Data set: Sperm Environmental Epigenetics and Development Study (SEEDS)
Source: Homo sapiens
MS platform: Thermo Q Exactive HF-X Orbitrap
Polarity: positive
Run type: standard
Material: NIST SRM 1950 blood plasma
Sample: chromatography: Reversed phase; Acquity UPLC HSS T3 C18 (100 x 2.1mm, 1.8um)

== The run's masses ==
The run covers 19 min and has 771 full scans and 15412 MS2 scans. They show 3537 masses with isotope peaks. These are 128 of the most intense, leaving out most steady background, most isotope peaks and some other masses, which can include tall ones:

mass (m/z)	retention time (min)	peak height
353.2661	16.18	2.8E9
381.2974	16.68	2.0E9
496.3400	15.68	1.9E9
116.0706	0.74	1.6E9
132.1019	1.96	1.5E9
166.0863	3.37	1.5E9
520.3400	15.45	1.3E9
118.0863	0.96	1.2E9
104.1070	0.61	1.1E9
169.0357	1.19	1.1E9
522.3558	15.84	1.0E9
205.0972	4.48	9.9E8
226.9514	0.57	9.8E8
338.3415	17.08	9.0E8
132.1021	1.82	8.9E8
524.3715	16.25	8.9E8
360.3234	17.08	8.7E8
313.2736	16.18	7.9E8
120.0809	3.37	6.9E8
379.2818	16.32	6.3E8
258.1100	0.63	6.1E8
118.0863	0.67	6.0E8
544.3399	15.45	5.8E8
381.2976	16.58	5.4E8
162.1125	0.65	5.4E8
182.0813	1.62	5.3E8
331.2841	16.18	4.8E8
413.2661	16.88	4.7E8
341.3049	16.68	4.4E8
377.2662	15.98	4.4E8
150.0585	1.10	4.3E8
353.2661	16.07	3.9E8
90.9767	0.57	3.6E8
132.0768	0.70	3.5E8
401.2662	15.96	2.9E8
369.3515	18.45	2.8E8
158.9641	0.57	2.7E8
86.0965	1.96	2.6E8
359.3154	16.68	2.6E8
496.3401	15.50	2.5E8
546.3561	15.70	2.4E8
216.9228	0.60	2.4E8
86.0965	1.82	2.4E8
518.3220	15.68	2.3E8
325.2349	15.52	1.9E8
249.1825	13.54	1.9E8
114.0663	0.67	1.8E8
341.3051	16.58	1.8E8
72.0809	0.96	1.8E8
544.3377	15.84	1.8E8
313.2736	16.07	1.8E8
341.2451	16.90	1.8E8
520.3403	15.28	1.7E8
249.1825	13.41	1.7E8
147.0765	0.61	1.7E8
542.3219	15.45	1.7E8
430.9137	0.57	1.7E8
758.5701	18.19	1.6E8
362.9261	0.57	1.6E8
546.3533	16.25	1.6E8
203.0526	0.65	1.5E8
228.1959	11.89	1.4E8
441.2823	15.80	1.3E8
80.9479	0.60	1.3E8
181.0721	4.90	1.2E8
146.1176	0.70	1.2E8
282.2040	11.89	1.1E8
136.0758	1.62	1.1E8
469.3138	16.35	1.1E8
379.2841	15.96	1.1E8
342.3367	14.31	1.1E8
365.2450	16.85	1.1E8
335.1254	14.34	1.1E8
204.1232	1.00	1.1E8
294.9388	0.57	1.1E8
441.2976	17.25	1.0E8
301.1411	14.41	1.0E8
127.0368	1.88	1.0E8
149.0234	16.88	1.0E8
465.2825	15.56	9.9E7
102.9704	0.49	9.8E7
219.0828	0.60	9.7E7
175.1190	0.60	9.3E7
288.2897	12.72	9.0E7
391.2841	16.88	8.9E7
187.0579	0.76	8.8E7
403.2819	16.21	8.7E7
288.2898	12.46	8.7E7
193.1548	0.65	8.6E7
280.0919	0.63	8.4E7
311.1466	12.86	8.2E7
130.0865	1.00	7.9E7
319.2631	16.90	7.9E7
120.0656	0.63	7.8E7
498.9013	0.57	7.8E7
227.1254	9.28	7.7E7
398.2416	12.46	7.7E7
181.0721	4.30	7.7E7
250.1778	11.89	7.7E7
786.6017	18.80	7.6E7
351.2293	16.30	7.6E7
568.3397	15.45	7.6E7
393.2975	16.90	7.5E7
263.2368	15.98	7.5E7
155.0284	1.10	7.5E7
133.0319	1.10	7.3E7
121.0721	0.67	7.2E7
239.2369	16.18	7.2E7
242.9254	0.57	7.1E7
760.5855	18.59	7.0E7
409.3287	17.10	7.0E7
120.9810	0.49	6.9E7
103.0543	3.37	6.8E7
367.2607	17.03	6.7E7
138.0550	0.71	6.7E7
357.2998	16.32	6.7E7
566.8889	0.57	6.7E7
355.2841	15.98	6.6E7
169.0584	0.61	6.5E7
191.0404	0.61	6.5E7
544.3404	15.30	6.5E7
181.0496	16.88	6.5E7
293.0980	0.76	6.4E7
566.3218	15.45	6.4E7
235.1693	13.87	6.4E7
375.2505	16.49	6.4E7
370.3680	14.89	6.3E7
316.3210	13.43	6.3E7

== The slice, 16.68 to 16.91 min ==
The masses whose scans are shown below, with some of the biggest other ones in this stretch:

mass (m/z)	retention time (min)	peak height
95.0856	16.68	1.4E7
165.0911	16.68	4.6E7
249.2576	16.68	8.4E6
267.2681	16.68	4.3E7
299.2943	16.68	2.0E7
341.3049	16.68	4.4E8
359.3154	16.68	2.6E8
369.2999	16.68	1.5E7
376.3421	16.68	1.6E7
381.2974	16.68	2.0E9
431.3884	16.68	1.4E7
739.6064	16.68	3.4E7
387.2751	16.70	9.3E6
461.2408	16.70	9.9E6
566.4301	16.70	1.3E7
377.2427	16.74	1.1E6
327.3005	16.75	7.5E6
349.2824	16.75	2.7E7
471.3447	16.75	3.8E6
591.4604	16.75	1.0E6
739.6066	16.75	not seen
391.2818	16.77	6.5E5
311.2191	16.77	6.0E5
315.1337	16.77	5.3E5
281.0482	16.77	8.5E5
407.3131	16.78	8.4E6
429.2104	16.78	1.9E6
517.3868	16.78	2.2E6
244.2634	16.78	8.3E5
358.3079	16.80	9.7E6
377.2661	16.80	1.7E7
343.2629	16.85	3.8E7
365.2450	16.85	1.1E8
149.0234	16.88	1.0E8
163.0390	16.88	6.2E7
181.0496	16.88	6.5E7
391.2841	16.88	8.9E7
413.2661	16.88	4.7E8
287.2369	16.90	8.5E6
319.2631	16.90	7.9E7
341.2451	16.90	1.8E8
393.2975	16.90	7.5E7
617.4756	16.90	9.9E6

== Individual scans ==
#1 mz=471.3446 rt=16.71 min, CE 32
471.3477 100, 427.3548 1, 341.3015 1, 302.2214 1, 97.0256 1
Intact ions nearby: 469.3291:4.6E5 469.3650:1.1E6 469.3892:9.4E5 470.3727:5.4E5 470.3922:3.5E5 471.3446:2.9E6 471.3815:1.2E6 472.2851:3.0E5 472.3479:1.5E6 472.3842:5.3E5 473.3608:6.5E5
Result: Tentative composition C28H48NaO4+. (p = 0.51).
Assigned peaks: m/z 97.0256 C3H6NaO2+; m/z 427.3548 C27H48NaO2+ (CO2 lost); m/z 471.3477 C28H48NaO4+ (precursor)

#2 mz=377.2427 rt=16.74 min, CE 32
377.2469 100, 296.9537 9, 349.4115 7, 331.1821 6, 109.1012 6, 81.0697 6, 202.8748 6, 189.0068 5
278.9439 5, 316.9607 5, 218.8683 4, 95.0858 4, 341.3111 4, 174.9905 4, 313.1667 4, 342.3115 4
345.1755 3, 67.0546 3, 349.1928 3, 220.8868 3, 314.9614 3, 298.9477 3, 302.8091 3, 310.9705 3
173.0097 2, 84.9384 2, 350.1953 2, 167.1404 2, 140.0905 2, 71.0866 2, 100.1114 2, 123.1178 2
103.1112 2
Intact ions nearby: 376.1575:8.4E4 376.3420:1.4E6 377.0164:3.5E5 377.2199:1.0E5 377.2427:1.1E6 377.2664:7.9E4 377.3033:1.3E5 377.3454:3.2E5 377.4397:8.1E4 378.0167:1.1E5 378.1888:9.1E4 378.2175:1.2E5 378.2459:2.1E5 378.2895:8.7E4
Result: Fragments with one fitting formula: 109.1012 C8H13+, 95.0858 C7H11+, 81.0697 C6H9+, 67.0546 C5H7+. No formula scored well. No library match. The spectrum may be mixed.

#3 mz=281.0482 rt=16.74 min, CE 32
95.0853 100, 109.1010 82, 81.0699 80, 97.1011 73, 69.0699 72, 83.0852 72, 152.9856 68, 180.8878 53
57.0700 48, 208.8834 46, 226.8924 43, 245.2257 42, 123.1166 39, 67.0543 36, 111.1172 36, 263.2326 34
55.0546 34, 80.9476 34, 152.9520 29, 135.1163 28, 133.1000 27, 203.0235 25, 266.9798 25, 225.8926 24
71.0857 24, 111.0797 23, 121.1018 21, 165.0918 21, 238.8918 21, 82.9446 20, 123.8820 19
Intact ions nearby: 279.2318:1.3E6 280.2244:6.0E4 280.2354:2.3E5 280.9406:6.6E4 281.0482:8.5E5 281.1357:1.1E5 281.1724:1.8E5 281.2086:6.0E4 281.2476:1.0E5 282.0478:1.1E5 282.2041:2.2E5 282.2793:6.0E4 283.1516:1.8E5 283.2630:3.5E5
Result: Reads as inorganic or metal-containing ion. A better scan would help confirm this. (p = 0.78)

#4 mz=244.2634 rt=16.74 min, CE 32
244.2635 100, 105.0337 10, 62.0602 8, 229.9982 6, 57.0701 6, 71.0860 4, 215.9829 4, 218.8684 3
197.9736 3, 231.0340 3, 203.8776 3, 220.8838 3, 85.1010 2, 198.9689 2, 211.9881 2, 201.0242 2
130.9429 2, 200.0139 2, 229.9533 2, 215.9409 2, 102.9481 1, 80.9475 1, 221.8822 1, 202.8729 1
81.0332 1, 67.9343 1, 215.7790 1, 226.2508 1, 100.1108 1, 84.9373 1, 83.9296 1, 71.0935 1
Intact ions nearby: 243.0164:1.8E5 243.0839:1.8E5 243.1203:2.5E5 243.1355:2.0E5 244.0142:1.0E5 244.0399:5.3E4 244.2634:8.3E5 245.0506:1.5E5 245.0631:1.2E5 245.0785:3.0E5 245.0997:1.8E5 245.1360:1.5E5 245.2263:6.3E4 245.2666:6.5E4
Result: C15H34NO+; most likely C15H33NO as [M+H]+. No structure assigned.

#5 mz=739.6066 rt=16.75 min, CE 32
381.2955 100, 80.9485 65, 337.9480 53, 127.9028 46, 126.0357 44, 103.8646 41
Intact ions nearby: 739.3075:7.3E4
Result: Tentative composition C42H84NaO8+. This ion alone may not settle the call. Some main peaks are unassigned, so the spectrum may be mixed.

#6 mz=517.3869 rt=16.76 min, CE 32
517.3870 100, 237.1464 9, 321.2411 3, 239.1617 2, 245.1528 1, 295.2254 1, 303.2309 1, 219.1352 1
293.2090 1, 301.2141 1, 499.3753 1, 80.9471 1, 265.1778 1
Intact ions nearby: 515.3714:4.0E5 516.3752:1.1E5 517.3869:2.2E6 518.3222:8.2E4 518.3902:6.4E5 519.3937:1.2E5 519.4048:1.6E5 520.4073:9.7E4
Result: Tentative composition C30H54NaO5+. (p = 0.57).
Assigned peaks: m/z 219.1352 C12H20NaO2+; m/z 237.1464 C12H22NaO3+; m/z 239.1617 C12H24NaO3+; m/z 265.1778 C14H26NaO3+; m/z 293.2090 C16H30NaO3+; m/z 295.2254 C16H32NaO3+; m/z 301.2141 C18H30NaO2+; m/z 321.2411 C18H34NaO3+ (C12H20O2 lost); m/z 499.3753 C30H52NaO4+ (H2O lost); m/z 517.3870 C30H54NaO5+ (precursor)

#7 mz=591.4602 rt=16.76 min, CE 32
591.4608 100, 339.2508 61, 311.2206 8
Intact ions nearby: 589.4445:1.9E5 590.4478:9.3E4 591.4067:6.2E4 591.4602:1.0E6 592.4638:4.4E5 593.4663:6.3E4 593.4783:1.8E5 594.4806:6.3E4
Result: Tentative composition C34H64NaO6+. (p = 0.61).
Assigned peaks: m/z 311.2206 C16H32NaO4+; m/z 339.2508 C18H36NaO4+; m/z 591.4608 C34H64NaO6+ (precursor)

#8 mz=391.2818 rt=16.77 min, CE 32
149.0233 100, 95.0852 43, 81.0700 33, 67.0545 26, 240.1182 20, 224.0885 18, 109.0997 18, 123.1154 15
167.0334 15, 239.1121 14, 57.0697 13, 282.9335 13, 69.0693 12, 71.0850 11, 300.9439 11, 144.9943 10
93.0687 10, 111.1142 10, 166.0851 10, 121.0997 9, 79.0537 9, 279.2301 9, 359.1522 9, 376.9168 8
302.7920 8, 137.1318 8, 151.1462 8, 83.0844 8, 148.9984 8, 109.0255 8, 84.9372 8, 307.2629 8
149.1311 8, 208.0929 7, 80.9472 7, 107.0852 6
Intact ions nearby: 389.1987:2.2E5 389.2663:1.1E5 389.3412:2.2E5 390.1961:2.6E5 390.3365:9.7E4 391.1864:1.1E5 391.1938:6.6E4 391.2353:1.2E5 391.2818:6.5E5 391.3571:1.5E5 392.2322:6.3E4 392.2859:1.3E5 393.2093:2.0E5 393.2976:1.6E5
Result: Fragments with one fitting formula: 107.0852 C8H11+, 95.0852 C7H11+, 81.0700 C6H9+, 71.0850 C5H11+, 67.0545 C5H7+, 57.0697 C4H9+. No formula scored well. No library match.

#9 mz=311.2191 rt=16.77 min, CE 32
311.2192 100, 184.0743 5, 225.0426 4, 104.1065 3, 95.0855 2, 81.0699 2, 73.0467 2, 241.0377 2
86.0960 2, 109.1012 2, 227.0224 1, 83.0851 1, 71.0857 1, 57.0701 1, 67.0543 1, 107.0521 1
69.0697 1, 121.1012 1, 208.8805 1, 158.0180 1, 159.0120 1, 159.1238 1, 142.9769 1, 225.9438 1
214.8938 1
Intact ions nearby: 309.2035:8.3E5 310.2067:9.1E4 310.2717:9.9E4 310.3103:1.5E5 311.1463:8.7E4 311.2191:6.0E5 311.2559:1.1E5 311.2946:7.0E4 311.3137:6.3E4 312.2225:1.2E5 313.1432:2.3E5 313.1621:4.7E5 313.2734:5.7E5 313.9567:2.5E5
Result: Reads as siloxane background ion. A better scan would help confirm this. (p = 0.93)

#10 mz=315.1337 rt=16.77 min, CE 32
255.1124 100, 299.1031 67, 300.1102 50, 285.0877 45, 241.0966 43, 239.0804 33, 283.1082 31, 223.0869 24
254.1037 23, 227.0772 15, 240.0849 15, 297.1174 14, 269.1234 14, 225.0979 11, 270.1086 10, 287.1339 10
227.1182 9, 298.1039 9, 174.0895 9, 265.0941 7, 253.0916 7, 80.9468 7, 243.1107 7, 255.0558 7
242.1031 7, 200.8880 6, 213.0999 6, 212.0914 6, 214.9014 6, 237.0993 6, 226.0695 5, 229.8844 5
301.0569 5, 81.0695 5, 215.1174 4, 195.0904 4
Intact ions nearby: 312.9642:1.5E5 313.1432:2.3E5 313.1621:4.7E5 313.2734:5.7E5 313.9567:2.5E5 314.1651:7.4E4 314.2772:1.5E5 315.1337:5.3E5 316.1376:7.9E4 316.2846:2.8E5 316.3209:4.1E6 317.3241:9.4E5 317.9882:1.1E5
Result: Mass differences fit CH4O to 283.1082, C2H4O2 to 255.1124. Candidate ion formulas, none certain: C17H19N2O4+ 0.93. If right, neutral C17H18N2O4, [M+H]+. If C17H19N2O4+: fragment formulas: 299.1031 C16H15N2O4+, 285.0877 C15H13N2O4+, 283.1082 C16H15N2O3+, 255.1124 C15H15N2O2+, 241.0966 C14H13N2O2+, 227.1182 C14H15N2O+, 223.0869 C14H11N2O+, 215.1174 C13H15N2O+, 212.0914 C10H14NO4+, 81.0695 C6H9+. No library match.

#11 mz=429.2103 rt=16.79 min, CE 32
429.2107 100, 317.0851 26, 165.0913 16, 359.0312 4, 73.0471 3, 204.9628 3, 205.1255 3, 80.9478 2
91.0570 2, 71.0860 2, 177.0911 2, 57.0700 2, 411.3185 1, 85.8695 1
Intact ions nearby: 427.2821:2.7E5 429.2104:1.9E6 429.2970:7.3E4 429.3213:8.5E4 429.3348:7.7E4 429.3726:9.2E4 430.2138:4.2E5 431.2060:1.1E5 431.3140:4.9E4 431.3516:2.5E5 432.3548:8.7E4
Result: C20H38NaO4S2+; most likely C20H38O4S2 as [M+Na]+. No structure assigned. (p = 0.73).
Ranked candidates for C20H38O4S2 [M+Na]+: CCCCC(CC)COC(=O)CSSCC(=O)OCC(CC)CCCC 12%; CC(C)CCCCCOC(=O)CSSCC(=O)OCCCCCC(C)C 7%; dioctyl 2,3-bis(sulfanyl)butanedioate, CCCCCCCCOC(=O)C(S)C(S)C(=O)OCCCCCCCC 5%; CC(C)CC(C)CCOC(=O)CSSCC(=O)OCCC(C)CC(C)C 5%; CCCCC(CC)COC(=O)C(S)C(S)C(=O)OCC(CC)CCCC (in silico) 3%; other 68%
Assigned peaks: m/z 57.0700 C4H9+; m/z 71.0860 C5H11+; m/z 91.0570 C4H11S+; m/z 165.0913 C10H13O2+; m/z 177.0911 C11H13O2+; m/z 205.1255 C10H21O2S+; m/z 317.0851 C12H22NaO4S2+ (C8H16 lost); m/z 429.2107 C20H38NaO4S2+ (precursor)

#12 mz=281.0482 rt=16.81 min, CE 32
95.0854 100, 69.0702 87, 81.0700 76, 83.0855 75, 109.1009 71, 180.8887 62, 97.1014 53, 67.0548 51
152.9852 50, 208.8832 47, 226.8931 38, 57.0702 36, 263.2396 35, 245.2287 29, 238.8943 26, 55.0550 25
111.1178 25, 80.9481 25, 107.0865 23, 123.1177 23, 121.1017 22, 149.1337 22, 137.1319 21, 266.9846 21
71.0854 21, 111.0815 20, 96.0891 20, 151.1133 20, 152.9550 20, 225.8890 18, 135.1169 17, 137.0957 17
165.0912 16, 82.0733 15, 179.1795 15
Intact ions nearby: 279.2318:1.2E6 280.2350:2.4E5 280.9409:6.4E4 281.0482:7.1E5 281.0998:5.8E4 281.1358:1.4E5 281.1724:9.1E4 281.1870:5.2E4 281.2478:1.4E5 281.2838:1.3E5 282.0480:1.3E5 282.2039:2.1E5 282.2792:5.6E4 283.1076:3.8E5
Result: Reads as inorganic or metal-containing ion. A better scan would help confirm this. (p = 0.78)

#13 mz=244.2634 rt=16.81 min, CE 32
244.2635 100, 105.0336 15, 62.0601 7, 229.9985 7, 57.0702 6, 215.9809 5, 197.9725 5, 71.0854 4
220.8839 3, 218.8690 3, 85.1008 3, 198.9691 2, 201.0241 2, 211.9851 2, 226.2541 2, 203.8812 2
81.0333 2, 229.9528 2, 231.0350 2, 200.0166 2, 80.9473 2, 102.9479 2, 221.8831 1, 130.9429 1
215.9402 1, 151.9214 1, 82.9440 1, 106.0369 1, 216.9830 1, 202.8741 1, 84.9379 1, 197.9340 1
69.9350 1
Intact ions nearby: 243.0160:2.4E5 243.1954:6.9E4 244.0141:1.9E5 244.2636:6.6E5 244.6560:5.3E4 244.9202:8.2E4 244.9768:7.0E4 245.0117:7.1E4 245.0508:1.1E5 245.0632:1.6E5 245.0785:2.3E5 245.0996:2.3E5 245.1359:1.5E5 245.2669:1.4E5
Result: C15H34NO+; most likely C15H33NO as [M+H]+. No structure assigned.

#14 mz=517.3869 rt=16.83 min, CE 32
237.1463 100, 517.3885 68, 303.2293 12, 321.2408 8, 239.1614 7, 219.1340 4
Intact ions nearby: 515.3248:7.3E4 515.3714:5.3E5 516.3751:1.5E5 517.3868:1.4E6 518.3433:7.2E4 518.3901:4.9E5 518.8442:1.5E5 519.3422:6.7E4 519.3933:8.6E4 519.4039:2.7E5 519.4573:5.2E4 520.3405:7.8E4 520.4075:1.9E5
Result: Candidate ion formulas, none certain: C30H54NaO5+ 0.32. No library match.

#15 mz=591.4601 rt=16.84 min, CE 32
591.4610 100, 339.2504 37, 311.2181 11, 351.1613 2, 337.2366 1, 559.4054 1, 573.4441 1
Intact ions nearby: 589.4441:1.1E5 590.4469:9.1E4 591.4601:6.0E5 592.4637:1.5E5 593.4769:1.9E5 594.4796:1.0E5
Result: Tentative composition C34H64NaO6+. (p = 0.61).
Assigned peaks: m/z 339.2504 C18H36NaO4+; m/z 591.4610 C34H64NaO6+ (precursor)

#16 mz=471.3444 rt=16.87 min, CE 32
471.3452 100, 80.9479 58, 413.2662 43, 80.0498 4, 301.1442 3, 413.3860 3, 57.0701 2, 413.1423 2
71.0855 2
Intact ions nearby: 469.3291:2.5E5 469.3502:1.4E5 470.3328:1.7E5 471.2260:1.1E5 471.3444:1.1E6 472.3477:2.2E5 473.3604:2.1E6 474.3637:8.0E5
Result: Tentative composition C28H48NaO4+. A better scan would help confirm this.

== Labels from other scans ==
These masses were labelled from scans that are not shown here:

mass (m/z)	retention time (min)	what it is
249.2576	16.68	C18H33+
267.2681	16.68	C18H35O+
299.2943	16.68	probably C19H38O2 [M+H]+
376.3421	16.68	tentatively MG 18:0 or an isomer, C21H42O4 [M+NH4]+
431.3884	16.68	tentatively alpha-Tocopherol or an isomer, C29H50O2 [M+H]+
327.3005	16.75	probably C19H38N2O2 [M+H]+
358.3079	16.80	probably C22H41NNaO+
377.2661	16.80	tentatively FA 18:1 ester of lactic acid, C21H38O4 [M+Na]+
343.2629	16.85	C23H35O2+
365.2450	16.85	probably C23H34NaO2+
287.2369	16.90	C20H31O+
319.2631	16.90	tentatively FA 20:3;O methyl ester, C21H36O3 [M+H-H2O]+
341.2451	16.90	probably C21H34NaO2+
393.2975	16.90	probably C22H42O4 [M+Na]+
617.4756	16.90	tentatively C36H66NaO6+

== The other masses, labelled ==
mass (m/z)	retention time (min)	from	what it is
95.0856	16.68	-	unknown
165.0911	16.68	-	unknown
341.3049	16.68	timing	probably [M+H-H2O]+ of the molecule that gives 376.3421 (tentatively MG 18:0 or an isomer)
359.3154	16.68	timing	probably [M+H]+ of the molecule that gives 376.3421 (tentatively MG 18:0 or an isomer)
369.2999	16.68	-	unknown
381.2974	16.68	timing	probably [M+Na]+ of the molecule that gives 376.3421 (tentatively MG 18:0 or an isomer)
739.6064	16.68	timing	probably [2M+Na]+ of the molecule that gives 376.3421 (tentatively MG 18:0 or an isomer)
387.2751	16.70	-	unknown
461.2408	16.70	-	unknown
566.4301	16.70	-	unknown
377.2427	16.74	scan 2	unknown
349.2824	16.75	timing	probably [M+Na]+ of the molecule that gives 327.3005 (C19H38N2O2)
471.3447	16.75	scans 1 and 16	tentatively C28H48NaO4+
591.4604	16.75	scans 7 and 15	tentatively C34H64NaO6+
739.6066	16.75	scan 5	tentatively C42H84NaO8+ (the spectrum may be mixed) (not in the survey scan, so doubtful)
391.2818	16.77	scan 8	unknown
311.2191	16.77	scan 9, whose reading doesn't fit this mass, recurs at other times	unknown (perhaps background, or a peak's tail)
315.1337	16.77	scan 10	unknown
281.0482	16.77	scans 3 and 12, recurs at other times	probably an inorganic or metal-containing ion (perhaps background, or a peak's tail)
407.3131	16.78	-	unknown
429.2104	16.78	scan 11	probably C20H38O4S2 [M+Na]+
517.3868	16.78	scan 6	tentatively C30H54NaO5+
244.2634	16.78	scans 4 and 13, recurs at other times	probably C15H33NO [M+H]+ (perhaps background, or a peak's tail)
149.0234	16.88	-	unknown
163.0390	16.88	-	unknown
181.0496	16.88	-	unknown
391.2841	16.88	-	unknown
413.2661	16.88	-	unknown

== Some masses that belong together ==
- At 16.68 min, 5 masses probably come from one molecule, tentatively MG 18:0 or an isomer (C21H42O4): 376.3421 [M+NH4]+, 359.3154 [M+H]+, 381.2974 [M+Na]+, 341.3049 [M+H-H2O]+ and 739.6064 [2M+Na]+.
- At 16.75 min, 2 masses probably come from one molecule, C19H38N2O2: 327.3005 [M+H]+ and 349.2824 [M+Na]+.